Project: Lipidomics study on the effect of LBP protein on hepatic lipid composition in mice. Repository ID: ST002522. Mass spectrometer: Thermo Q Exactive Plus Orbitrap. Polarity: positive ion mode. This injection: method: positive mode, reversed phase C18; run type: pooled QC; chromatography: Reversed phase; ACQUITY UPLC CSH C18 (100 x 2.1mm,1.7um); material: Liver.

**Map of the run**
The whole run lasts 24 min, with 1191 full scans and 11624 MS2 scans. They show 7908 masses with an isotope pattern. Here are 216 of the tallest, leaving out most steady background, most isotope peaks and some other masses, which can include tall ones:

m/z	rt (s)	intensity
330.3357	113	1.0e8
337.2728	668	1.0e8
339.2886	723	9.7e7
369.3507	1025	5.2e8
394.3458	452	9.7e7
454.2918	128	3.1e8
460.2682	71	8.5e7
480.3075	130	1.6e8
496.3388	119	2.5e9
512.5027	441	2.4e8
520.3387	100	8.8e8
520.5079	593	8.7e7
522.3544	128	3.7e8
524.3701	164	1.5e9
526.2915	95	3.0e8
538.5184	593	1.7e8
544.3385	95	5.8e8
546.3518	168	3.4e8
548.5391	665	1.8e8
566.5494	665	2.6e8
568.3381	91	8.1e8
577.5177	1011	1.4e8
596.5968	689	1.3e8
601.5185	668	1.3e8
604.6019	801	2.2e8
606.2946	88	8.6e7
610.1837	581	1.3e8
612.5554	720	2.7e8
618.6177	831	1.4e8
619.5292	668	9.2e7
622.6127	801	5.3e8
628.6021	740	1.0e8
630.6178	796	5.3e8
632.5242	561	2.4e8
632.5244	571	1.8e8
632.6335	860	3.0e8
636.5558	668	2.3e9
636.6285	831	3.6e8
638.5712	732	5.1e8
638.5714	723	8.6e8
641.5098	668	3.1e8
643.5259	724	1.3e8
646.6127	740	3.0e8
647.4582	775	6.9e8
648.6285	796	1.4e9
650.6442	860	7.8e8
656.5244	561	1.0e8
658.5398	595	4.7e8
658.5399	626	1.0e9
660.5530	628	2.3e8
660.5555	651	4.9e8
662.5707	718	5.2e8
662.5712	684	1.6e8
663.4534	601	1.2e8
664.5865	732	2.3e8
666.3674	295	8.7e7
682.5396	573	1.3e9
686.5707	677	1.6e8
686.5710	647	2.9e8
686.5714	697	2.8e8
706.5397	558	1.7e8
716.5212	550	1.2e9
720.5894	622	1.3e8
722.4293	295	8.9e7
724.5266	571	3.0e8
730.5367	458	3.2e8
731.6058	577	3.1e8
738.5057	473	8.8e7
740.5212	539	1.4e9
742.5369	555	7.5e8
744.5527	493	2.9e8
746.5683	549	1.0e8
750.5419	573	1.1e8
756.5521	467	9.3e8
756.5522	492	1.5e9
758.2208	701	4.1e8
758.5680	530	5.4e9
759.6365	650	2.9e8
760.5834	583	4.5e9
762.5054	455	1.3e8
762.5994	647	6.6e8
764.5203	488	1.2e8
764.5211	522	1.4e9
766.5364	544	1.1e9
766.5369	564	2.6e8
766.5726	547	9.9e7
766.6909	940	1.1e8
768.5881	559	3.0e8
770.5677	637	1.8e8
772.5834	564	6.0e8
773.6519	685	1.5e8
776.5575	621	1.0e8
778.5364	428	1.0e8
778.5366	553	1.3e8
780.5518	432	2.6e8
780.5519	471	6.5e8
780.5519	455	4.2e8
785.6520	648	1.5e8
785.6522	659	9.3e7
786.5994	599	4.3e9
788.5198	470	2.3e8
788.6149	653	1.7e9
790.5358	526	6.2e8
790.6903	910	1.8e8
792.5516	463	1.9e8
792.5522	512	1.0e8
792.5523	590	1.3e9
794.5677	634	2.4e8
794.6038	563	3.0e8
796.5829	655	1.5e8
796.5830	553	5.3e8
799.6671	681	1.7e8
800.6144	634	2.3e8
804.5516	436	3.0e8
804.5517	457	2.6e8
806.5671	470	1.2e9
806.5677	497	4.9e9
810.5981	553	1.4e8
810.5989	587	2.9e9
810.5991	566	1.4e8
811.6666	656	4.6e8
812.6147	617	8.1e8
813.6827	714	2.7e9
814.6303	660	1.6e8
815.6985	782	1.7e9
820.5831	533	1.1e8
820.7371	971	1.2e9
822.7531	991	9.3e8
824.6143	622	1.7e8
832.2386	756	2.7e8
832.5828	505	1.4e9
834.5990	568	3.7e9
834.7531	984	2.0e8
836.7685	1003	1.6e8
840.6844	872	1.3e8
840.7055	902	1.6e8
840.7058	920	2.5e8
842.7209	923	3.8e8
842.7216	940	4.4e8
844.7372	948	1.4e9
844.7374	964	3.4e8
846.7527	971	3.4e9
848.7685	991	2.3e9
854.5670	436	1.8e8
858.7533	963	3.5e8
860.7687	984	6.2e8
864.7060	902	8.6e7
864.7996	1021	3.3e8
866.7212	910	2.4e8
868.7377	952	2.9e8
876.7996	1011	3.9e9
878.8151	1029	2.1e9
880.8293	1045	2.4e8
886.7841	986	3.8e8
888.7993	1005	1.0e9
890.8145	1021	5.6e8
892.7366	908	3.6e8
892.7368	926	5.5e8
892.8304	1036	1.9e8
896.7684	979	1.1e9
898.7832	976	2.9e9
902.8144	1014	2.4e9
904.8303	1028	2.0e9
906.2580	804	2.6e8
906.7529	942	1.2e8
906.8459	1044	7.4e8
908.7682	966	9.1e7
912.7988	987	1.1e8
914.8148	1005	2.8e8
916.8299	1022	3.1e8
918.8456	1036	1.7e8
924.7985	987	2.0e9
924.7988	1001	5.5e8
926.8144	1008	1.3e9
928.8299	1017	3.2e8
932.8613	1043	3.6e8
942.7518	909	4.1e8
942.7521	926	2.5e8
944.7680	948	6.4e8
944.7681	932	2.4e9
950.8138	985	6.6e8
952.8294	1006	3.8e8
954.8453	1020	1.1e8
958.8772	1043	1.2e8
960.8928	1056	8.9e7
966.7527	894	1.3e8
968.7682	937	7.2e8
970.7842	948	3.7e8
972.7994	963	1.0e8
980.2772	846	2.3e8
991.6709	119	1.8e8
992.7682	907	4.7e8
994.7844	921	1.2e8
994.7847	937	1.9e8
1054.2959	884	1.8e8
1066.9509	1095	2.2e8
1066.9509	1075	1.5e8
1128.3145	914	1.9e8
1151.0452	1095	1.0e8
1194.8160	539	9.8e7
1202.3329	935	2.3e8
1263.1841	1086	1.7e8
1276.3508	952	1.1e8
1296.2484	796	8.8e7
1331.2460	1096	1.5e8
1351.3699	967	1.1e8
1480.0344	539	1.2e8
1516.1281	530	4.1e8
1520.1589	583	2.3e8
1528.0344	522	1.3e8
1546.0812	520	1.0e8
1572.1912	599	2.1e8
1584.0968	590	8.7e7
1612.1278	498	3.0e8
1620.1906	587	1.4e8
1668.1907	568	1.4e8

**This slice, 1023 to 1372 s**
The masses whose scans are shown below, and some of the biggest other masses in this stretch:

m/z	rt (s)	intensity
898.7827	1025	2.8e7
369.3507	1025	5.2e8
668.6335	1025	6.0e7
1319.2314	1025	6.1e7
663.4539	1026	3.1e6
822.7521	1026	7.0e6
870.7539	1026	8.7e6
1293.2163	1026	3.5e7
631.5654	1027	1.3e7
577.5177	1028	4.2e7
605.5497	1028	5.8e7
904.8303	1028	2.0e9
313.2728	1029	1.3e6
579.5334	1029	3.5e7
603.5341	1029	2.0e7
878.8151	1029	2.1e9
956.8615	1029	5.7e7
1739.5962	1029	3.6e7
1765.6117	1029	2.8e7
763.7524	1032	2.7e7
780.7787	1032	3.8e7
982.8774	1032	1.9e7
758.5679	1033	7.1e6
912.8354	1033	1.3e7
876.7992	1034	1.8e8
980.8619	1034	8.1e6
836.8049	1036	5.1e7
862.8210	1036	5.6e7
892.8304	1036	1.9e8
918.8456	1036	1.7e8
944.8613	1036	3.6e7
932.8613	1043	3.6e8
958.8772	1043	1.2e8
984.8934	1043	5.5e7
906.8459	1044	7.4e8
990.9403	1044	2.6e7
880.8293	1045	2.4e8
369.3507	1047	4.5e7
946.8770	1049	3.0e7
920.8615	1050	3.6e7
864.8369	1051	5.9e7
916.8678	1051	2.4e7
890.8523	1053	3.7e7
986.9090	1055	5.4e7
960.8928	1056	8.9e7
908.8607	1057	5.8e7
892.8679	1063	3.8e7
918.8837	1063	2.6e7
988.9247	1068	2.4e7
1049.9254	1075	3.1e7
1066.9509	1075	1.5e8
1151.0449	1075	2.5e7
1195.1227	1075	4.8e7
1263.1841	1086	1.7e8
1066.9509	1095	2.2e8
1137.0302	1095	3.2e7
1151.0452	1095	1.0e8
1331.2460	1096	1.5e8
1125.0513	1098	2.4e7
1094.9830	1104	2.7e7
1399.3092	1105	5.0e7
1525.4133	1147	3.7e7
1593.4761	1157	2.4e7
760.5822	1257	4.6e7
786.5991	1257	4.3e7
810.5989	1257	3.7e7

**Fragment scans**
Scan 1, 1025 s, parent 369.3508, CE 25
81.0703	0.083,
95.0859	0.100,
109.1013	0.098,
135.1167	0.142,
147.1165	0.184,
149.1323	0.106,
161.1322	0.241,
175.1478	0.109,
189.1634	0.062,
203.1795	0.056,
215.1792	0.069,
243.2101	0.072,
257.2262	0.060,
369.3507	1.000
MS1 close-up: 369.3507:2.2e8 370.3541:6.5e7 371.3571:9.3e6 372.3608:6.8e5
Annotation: The ion is C27H45+. Class: Steroids and steroid derivatives.
Assigned peaks: 81.0703 C6H9+; 95.0859 C7H11+; 109.1013 C8H13+; 135.1167 C10H15+; 147.1165 C11H15+; 149.1323 C11H17+; 161.1322 C12H17+; 175.1478 C13H19+; 189.1634 C14H21+; 203.1795 C15H23+; 215.1792 C16H23+; 257.2262 C19H29+; 369.3507 precursor

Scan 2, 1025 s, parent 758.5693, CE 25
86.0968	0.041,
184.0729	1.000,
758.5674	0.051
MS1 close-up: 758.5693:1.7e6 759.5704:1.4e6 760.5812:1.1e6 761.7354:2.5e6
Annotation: Lipid PC 34:2 (C42H80NO8P, [M+H]+); chains and positions are not fixed.
Assigned peaks: 86.0968 C5H12N+; 184.0729 C5H15NO4P+; 758.5674 precursor

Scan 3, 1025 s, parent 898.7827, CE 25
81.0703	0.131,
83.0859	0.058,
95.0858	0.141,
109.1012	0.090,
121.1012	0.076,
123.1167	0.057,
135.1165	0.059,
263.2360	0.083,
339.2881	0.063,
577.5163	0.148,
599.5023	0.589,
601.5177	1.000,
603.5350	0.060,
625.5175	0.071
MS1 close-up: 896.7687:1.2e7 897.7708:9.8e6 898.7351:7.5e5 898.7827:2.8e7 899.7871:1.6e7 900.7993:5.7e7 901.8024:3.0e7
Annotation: Level 3: TG 54:5 | C57H100O6 | [M+NH4]+. Only the total of carbons and double bonds is known.
Assigned peaks: 81.0703 C6H9+; 83.0859 C6H11+; 95.0858 C7H11+; 109.1012 C8H13+; 121.1012 C9H13+; 123.1167 C9H15+; 135.1165 C10H15+; 599.5023 C39H67O4+; 601.5177 C39H69O4+; 603.5350 C39H71O4+

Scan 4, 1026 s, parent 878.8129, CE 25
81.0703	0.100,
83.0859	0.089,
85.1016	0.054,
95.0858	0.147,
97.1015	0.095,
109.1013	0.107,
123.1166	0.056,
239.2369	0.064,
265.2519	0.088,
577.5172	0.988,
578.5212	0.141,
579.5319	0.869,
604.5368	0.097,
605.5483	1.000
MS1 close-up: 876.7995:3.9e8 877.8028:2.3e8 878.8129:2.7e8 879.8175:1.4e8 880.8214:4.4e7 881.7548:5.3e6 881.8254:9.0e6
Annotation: Level 3: TG 52:1 | C55H104O6 | [M+NH4]+.
Assigned peaks: 81.0703 C6H9+; 83.0859 C6H11+; 85.1016 C6H13+; 95.0858 C7H11+; 97.1015 C7H13+; 109.1013 C8H13+; 123.1166 C9H15+; 239.2369 C16H31O+

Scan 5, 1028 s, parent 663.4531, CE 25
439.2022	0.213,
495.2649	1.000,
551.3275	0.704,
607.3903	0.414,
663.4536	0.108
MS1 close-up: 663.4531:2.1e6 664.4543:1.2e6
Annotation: Tris(2,4-di-tert-butylphenyl)phosphate, C42H63O4P, [M+H]+, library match (level 2). SMILES CC(C)(C)c1ccc(OP(=O)(Oc2ccc(C(C)(C)C)cc2C(C)(C)C)Oc2ccc(C(C)(C)C)cc2C(C)(C)C)c(C(C)(C)C)c1. (Organic acids and derivatives > Organic phosphoric acids and derivatives).
Assigned peaks: 495.2649 C30H40O4P+; 551.3275 C34H48O4P+; 607.3903 C38H56O4P+; 663.4536 precursor

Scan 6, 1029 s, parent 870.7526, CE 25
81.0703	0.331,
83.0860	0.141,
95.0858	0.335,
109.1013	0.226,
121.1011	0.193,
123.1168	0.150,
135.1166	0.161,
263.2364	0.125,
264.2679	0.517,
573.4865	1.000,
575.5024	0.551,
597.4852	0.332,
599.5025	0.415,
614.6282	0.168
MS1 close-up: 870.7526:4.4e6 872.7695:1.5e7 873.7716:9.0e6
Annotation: Tentative composition C55H100NO6+.
Assigned peaks: 81.0703 C6H9+; 83.0860 C6H11+; 95.0858 C7H11+; 109.1013 C8H13+; 121.1011 C9H13+; 123.1168 C9H15+; 135.1166 C10H15+; 263.2364 C18H31O+; 573.4865 C37H65O4+; 575.5024 C37H67O4+; 599.5025 C39H67O4+

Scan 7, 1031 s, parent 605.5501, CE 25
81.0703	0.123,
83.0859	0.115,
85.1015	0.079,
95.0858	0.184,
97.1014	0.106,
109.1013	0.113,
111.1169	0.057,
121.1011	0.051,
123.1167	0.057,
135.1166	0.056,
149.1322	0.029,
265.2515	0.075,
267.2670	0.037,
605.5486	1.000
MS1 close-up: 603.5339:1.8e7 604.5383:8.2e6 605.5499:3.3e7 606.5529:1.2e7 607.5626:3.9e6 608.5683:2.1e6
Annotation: The ion is C39H73O4+. Class: Glycerolipids.
Assigned peaks: 81.0703 C6H9+; 83.0859 C6H11+; 85.1015 C6H13+; 95.0858 C7H11+; 97.1014 C7H13+; 109.1013 C8H13+; 111.1169 C8H15+; 121.1011 C9H13+; 123.1167 C9H15+; 135.1166 C10H15+; 149.1322 C11H17+; 605.5486 precursor

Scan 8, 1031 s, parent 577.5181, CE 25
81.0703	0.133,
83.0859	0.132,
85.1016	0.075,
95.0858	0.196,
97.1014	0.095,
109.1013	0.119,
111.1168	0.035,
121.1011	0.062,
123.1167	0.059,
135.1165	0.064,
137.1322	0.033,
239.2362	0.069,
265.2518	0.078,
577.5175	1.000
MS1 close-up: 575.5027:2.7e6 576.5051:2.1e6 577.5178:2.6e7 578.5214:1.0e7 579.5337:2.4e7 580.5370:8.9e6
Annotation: The ion is C37H69O4+. Class: Glycerolipids.
Assigned peaks: 81.0703 C6H9+; 83.0859 C6H11+; 85.1016 C6H13+; 95.0858 C7H11+; 97.1014 C7H13+; 109.1013 C8H13+; 111.1168 C8H15+; 121.1011 C9H13+; 123.1167 C9H15+; 135.1165 C10H15+; 137.1322 C10H17+; 577.5175 precursor

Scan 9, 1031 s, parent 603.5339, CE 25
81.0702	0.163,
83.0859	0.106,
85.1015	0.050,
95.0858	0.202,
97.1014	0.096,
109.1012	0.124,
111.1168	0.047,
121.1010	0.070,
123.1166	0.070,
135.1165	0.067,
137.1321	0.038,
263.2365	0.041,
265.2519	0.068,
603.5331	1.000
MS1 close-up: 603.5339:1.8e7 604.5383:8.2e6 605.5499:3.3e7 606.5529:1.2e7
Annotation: The ion is C39H71O4+. Class: Glycerolipids.
Assigned peaks: 81.0702 C6H9+; 83.0859 C6H11+; 85.1015 C6H13+; 95.0858 C7H11+; 97.1014 C7H13+; 109.1012 C8H13+; 111.1168 C8H15+; 121.1010 C9H13+; 123.1166 C9H15+; 135.1165 C10H15+; 137.1321 C10H17+; 263.2365 C18H31O+; 603.5331 precursor

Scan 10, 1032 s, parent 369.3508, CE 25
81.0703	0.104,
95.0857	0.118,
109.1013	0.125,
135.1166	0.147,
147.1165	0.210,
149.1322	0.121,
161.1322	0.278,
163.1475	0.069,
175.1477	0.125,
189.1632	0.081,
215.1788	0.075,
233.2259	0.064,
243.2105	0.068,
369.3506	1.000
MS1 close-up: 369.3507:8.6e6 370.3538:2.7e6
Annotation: The ion is C27H45+. Class: Steroids and steroid derivatives.
Assigned peaks: 81.0703 C6H9+; 95.0857 C7H11+; 109.1013 C8H13+; 135.1166 C10H15+; 147.1165 C11H15+; 149.1322 C11H17+; 161.1322 C12H17+; 163.1475 C12H19+; 175.1477 C13H19+; 233.2259 C17H29+; 243.2105 C18H27+; 369.3506 precursor

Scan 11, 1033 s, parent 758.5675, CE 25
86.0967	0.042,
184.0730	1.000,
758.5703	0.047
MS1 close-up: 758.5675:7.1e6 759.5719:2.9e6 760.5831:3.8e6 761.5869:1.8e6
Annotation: Level 3: PC 34:2 | C42H80NO8P | [M+H]+.
Assigned peaks: 86.0967 C5H12N+; 184.0730 C5H15NO4P+; 758.5703 precursor

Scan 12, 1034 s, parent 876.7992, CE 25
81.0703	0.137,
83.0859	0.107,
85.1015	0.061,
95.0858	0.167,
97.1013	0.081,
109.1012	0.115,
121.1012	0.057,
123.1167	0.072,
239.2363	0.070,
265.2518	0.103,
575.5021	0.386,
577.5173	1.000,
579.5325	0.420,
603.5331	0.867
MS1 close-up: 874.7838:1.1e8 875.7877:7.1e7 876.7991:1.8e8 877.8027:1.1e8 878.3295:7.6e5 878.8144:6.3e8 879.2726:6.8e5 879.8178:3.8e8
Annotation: Lipid: TG 52:2 (C55H102O6, [M+NH4]+).
Assigned peaks: 81.0703 C6H9+; 83.0859 C6H11+; 85.1015 C6H13+; 95.0858 C7H11+; 97.1013 C7H13+; 109.1012 C8H13+; 121.1012 C9H13+; 123.1167 C9H15+; 575.5021 C37H67O4+

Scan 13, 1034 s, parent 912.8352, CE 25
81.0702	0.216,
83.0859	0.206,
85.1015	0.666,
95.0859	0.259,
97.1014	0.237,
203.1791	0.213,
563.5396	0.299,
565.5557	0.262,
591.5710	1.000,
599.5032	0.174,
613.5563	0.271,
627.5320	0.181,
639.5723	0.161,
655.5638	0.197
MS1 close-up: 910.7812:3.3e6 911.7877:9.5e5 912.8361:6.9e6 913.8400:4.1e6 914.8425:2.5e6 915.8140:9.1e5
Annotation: Tentative composition C59H110NO5+.
Assigned peaks: 81.0702 C6H9+; 83.0859 C6H11+; 85.1015 C6H13+; 95.0859 C7H11+; 97.1014 C7H13+; 203.1791 C15H23+; 563.5396 C37H71O3+; 565.5557 C37H73O3+; 591.5710 C39H75O3+; 599.5032 C39H67O4+; 613.5563 C41H73O3+; 639.5723 C43H75O3+

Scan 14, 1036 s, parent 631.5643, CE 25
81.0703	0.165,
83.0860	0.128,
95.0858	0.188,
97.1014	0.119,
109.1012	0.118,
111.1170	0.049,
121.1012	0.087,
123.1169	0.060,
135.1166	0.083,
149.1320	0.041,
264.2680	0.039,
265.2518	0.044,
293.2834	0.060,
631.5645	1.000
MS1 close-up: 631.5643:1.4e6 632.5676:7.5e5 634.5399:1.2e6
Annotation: The ion is C41H75O4+. Class: Glycerolipids.
Assigned peaks: 81.0703 C6H9+; 83.0860 C6H11+; 95.0858 C7H11+; 97.1014 C7H13+; 109.1012 C8H13+; 111.1170 C8H15+; 121.1012 C9H13+; 123.1169 C9H15+; 135.1166 C10H15+; 149.1320 C11H17+; 293.2834 C20H37O+; 631.5645 precursor

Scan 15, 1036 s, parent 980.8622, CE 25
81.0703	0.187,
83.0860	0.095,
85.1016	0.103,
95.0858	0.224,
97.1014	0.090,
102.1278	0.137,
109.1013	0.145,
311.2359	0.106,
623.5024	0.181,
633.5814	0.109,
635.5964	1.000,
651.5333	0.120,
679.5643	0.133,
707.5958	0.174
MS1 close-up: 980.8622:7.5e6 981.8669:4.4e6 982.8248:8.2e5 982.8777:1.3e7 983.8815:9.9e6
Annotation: Tentative composition C63H114NO6+.
Assigned peaks: 81.0703 C6H9+; 83.0860 C6H11+; 85.1016 C6H13+; 95.0858 C7H11+; 97.1014 C7H13+; 109.1013 C8H13+; 623.5024 C41H67O4+; 633.5814 C41H77O4+; 635.5964 C41H79O4+; 651.5333 C43H71O4+; 707.5958 C47H79O4+

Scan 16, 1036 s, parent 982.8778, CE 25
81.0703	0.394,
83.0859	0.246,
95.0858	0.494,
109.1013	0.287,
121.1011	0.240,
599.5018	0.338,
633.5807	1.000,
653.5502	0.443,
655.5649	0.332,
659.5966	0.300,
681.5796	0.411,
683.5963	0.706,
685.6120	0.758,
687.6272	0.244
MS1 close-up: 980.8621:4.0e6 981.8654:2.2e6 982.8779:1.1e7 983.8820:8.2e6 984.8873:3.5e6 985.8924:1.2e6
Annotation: The ion is C63H116NO6+. Class: Glycerolipids.
Assigned peaks: 81.0703 C6H9+; 83.0859 C6H11+; 95.0858 C7H11+; 109.1013 C8H13+; 121.1011 C9H13+; 633.5807 C41H77O4+; 653.5502 C43H73O4+; 655.5649 C43H75O4+; 659.5966 C43H79O4+; 683.5963 C45H79O4+; 685.6120 C45H81O4+; 687.6272 C45H83O4+

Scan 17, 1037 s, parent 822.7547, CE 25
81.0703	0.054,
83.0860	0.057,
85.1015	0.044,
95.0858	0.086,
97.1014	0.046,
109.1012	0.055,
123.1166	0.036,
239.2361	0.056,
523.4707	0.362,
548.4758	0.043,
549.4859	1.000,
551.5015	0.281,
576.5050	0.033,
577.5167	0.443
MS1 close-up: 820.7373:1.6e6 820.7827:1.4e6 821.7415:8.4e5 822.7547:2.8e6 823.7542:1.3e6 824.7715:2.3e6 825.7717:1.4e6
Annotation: [M+NH4]+ of TG 48:1, C51H96O6 (rule-based lipid annotation).
Assigned peaks: 81.0703 C6H9+; 83.0860 C6H11+; 85.1015 C6H13+; 95.0858 C7H11+; 97.1014 C7H13+; 109.1012 C8H13+

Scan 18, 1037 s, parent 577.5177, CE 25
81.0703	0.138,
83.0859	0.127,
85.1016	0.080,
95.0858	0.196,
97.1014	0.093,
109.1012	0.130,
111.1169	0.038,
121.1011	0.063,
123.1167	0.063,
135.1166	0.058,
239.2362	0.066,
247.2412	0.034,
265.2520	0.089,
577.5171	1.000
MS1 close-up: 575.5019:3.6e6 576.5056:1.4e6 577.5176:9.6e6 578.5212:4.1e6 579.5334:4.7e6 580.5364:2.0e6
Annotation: The ion is C37H69O4+. Class: Glycerolipids.
Assigned peaks: 81.0703 C6H9+; 83.0859 C6H11+; 85.1016 C6H13+; 95.0858 C7H11+; 97.1014 C7H13+; 109.1012 C8H13+; 111.1169 C8H15+; 121.1011 C9H13+; 123.1167 C9H15+; 135.1166 C10H15+; 265.2520 C18H33O+; 577.5171 precursor

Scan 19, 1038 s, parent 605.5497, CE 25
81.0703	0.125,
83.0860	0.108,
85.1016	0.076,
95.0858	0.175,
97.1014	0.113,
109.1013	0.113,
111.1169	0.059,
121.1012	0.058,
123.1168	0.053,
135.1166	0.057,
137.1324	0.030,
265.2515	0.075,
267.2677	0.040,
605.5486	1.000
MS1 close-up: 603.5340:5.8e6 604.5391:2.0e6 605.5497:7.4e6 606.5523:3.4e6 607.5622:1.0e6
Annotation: The ion is C39H73O4+. Class: Glycerolipids.
Assigned peaks: 81.0703 C6H9+; 83.0860 C6H11+; 85.1016 C6H13+; 95.0858 C7H11+; 97.1014 C7H13+; 109.1013 C8H13+; 111.1169 C8H15+; 121.1012 C9H13+; 123.1168 C9H15+; 135.1166 C10H15+; 137.1324 C10H17+; 267.2677 C18H35O+; 605.5486 precursor

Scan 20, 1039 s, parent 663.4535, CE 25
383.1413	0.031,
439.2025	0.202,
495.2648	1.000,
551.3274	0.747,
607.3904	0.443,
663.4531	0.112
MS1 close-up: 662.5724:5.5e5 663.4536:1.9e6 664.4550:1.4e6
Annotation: [M+H]+ of Tris(2,4-di-tert-butylphenyl)phosphate (C42H63O4P); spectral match. CC(C)(C)c1cc(C(C)(C)C)ccc1OP(=O)(Oc1ccc(C(C)(C)C)cc1C(C)(C)C)Oc1ccc(C(C)(C)C)cc1C(C)(C)C.
Assigned peaks: 383.1413 C22H24O4P+; 439.2025 C26H32O4P+; 495.2648 C30H40O4P+; 551.3274 C34H48O4P+; 607.3904 C38H56O4P+; 663.4531 precursor

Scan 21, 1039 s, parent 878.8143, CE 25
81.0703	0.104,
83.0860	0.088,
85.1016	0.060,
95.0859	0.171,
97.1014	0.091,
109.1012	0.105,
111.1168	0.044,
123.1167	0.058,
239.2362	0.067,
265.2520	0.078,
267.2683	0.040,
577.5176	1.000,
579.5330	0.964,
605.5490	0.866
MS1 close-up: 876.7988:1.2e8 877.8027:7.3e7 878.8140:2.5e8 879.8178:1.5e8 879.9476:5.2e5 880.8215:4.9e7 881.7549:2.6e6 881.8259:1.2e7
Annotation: [M+NH4]+ of TG 52:1, C55H104O6 (rule-based lipid annotation).
Assigned peaks: 81.0703 C6H9+; 83.0860 C6H11+; 85.1016 C6H13+; 95.0859 C7H11+; 97.1014 C7H13+; 109.1012 C8H13+; 111.1168 C8H15+; 123.1167 C9H15+; 265.2520 C18H33O+; 605.5490 C39H73O4+

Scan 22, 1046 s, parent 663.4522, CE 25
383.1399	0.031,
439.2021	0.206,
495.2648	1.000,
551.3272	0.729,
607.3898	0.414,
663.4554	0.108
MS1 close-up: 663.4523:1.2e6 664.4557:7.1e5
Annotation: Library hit: Tris(2,4-di-tert-butylphenyl)phosphate; C42H63O4P; [M+H]+; CC(C)(C)c1ccc(OP(=O)(Oc2ccc(C(C)(C)C)cc2C(C)(C)C)Oc2ccc(C(C)(C)C)cc2C(C)(C)C)c(C(C)(C)C)c1.
Assigned peaks: 383.1399 C22H24O4P+; 495.2648 C30H40O4P+; 551.3272 C34H48O4P+; 607.3898 C38H56O4P+; 663.4554 precursor

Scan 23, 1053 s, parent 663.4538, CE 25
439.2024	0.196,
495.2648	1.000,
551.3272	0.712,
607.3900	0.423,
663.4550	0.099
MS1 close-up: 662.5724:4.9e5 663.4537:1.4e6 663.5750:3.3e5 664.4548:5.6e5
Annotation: [M+H]+, C42H63O4P, CC(C)(C)c1cc(C(C)(C)C)ccc1OP(=O)(Oc1ccc(C(C)(C)C)cc1C(C)(C)C)Oc1ccc(C(C)(C)C)cc1C(C)(C)C, Tris(2,4-di-tert-butylphenyl)phosphate [level 2].
Assigned peaks: 439.2024 C26H32O4P+; 495.2648 C30H40O4P+; 551.3272 C34H48O4P+; 607.3900 C38H56O4P+; 663.4550 precursor

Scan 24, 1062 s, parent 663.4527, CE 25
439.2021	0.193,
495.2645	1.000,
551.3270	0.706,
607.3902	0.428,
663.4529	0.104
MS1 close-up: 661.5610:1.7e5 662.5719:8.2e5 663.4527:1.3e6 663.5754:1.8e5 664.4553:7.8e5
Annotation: [M+H]+ of C42H63O4P; best candidate, uncertain: Tris(2,4-di-tert-butylphenyl)phosphate, CC(C)(C)c1ccc(OP(=O)(Oc2ccc(C(C)(C)C)cc2C(C)(C)C)Oc2ccc(C(C)(C)C)cc2C(C)(C)C)c(C(C)(C)C)c1.

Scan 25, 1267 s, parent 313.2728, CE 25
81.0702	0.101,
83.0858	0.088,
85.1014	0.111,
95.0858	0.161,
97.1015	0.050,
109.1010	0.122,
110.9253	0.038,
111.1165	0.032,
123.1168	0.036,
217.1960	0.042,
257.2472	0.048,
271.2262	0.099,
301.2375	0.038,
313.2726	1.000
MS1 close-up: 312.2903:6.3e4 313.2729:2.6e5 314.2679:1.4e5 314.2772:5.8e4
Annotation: The ion is C19H37O3+. May be an in-source fragment.
Assigned peaks: 81.0702 C6H9+; 83.0858 C6H11+; 85.1014 C6H13+; 95.0858 C7H11+; 97.1015 C7H13+; 109.1010 C8H13+; 111.1165 C8H15+; 123.1168 C9H15+; 217.1960 C16H25+; 257.2472 C16H33O2+; 271.2262 C16H31O3+; 313.2726 precursor

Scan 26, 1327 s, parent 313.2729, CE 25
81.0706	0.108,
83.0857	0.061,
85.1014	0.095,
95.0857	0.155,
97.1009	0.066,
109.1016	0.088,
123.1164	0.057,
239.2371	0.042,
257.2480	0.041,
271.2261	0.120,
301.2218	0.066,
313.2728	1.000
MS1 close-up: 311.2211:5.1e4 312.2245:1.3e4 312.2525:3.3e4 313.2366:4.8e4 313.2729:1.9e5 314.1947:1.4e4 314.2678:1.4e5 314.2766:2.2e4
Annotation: The ion is C19H37O3+. Class: Glycerolipids. May be an in-source fragment.
Assigned peaks: 81.0706 C6H9+; 83.0857 C6H11+; 85.1014 C6H13+; 95.0857 C7H11+; 97.1009 C7H13+; 109.1016 C8H13+; 123.1164 C9H15+; 239.2371 C16H31O+; 257.2480 C16H33O2+; 313.2728 precursor

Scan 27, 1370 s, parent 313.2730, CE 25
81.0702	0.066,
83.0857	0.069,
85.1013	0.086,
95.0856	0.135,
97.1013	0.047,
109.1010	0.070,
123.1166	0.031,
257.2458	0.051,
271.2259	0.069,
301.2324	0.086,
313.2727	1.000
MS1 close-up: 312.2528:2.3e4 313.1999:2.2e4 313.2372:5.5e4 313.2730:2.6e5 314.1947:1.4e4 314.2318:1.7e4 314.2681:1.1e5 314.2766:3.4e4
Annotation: The ion is C19H37O3+. May be an in-source fragment.
Assigned peaks: 81.0702 C6H9+; 83.0857 C6H11+; 85.1013 C6H13+; 95.0856 C7H11+; 97.1013 C7H13+; 109.1010 C8H13+; 123.1166 C9H15+; 313.2727 precursor

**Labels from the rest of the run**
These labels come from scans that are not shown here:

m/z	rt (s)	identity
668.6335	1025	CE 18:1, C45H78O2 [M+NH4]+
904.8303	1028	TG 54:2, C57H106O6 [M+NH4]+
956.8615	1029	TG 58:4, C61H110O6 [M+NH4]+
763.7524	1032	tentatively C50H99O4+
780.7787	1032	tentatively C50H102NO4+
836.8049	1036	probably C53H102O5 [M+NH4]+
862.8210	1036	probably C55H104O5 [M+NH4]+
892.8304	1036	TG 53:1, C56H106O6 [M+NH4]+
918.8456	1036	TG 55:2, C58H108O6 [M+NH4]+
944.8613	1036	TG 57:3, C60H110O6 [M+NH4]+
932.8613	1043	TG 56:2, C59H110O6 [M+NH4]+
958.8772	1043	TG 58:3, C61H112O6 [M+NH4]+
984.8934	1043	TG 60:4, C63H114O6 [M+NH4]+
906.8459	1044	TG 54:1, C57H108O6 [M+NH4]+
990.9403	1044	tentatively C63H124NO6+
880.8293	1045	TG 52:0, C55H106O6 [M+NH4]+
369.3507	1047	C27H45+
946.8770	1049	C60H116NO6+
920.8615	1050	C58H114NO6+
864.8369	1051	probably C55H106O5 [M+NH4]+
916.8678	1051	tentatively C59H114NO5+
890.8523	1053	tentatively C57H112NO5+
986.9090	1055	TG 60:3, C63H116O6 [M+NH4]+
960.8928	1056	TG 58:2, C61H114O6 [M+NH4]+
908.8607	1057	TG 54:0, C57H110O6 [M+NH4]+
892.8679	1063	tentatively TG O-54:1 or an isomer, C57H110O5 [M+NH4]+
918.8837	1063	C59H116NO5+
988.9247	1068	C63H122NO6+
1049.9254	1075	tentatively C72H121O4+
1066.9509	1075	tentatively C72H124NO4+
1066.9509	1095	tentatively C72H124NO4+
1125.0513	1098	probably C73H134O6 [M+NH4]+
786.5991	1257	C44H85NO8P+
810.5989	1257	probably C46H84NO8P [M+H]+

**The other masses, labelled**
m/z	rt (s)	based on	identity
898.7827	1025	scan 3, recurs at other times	TG 54:5, C57H100O6 [M+NH4]+ (perhaps background, or a peak's tail)
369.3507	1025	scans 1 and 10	C27H45+
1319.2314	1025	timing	probably [2M+NH4]+ of the molecule that gives 668.6335 (CE 18:1)
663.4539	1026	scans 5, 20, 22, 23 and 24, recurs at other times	putatively Tris(2,4-di-tert-butylphenyl)phosphate, C42H63O4P [M+H]+, usually a lab contaminant (perhaps background, or a peak's tail)
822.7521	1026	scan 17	TG 48:1, C51H96O6 [M+NH4]+
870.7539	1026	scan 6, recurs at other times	tentatively C55H100NO6+ (perhaps background, or a peak's tail)
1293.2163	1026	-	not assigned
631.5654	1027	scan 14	C41H75O4+
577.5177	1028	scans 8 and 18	C37H69O4+
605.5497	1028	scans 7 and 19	C39H73O4+
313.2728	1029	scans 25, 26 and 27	C19H37O3+
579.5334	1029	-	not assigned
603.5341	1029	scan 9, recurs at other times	C39H71O4+ (perhaps background, or a peak's tail)
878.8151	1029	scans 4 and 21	TG 52:1, C55H104O6 [M+NH4]+
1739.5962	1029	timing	probably [2M+NH4]+ of the molecule that gives 878.8151 (TG 52:1)
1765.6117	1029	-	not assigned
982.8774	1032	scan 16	C63H116NO6+
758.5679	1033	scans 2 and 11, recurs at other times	PC 34:2, C42H80NO8P [M+H]+ (perhaps background, or a peak's tail)
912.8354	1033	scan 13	tentatively C59H110NO5+
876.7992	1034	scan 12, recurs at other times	TG 52:2, C55H102O6 [M+NH4]+ (perhaps background, or a peak's tail)
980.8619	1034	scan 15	tentatively C63H114NO6+
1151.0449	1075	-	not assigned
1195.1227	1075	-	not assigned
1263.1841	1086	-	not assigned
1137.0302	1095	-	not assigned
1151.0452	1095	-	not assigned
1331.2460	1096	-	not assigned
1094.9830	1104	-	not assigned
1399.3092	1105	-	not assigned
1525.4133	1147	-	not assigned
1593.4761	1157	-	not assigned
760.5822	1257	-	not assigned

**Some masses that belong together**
- At 1025 s, 2 masses probably come from one molecule, CE 18:1 (C45H78O2): 668.6335 [M+NH4]+ and 1319.2314 [2M+NH4]+.
- At 1029 s, 2 masses probably come from one molecule, TG 52:1 (C55H104O6): 878.8151 [M+NH4]+ and 1739.5962 [2M+NH4]+.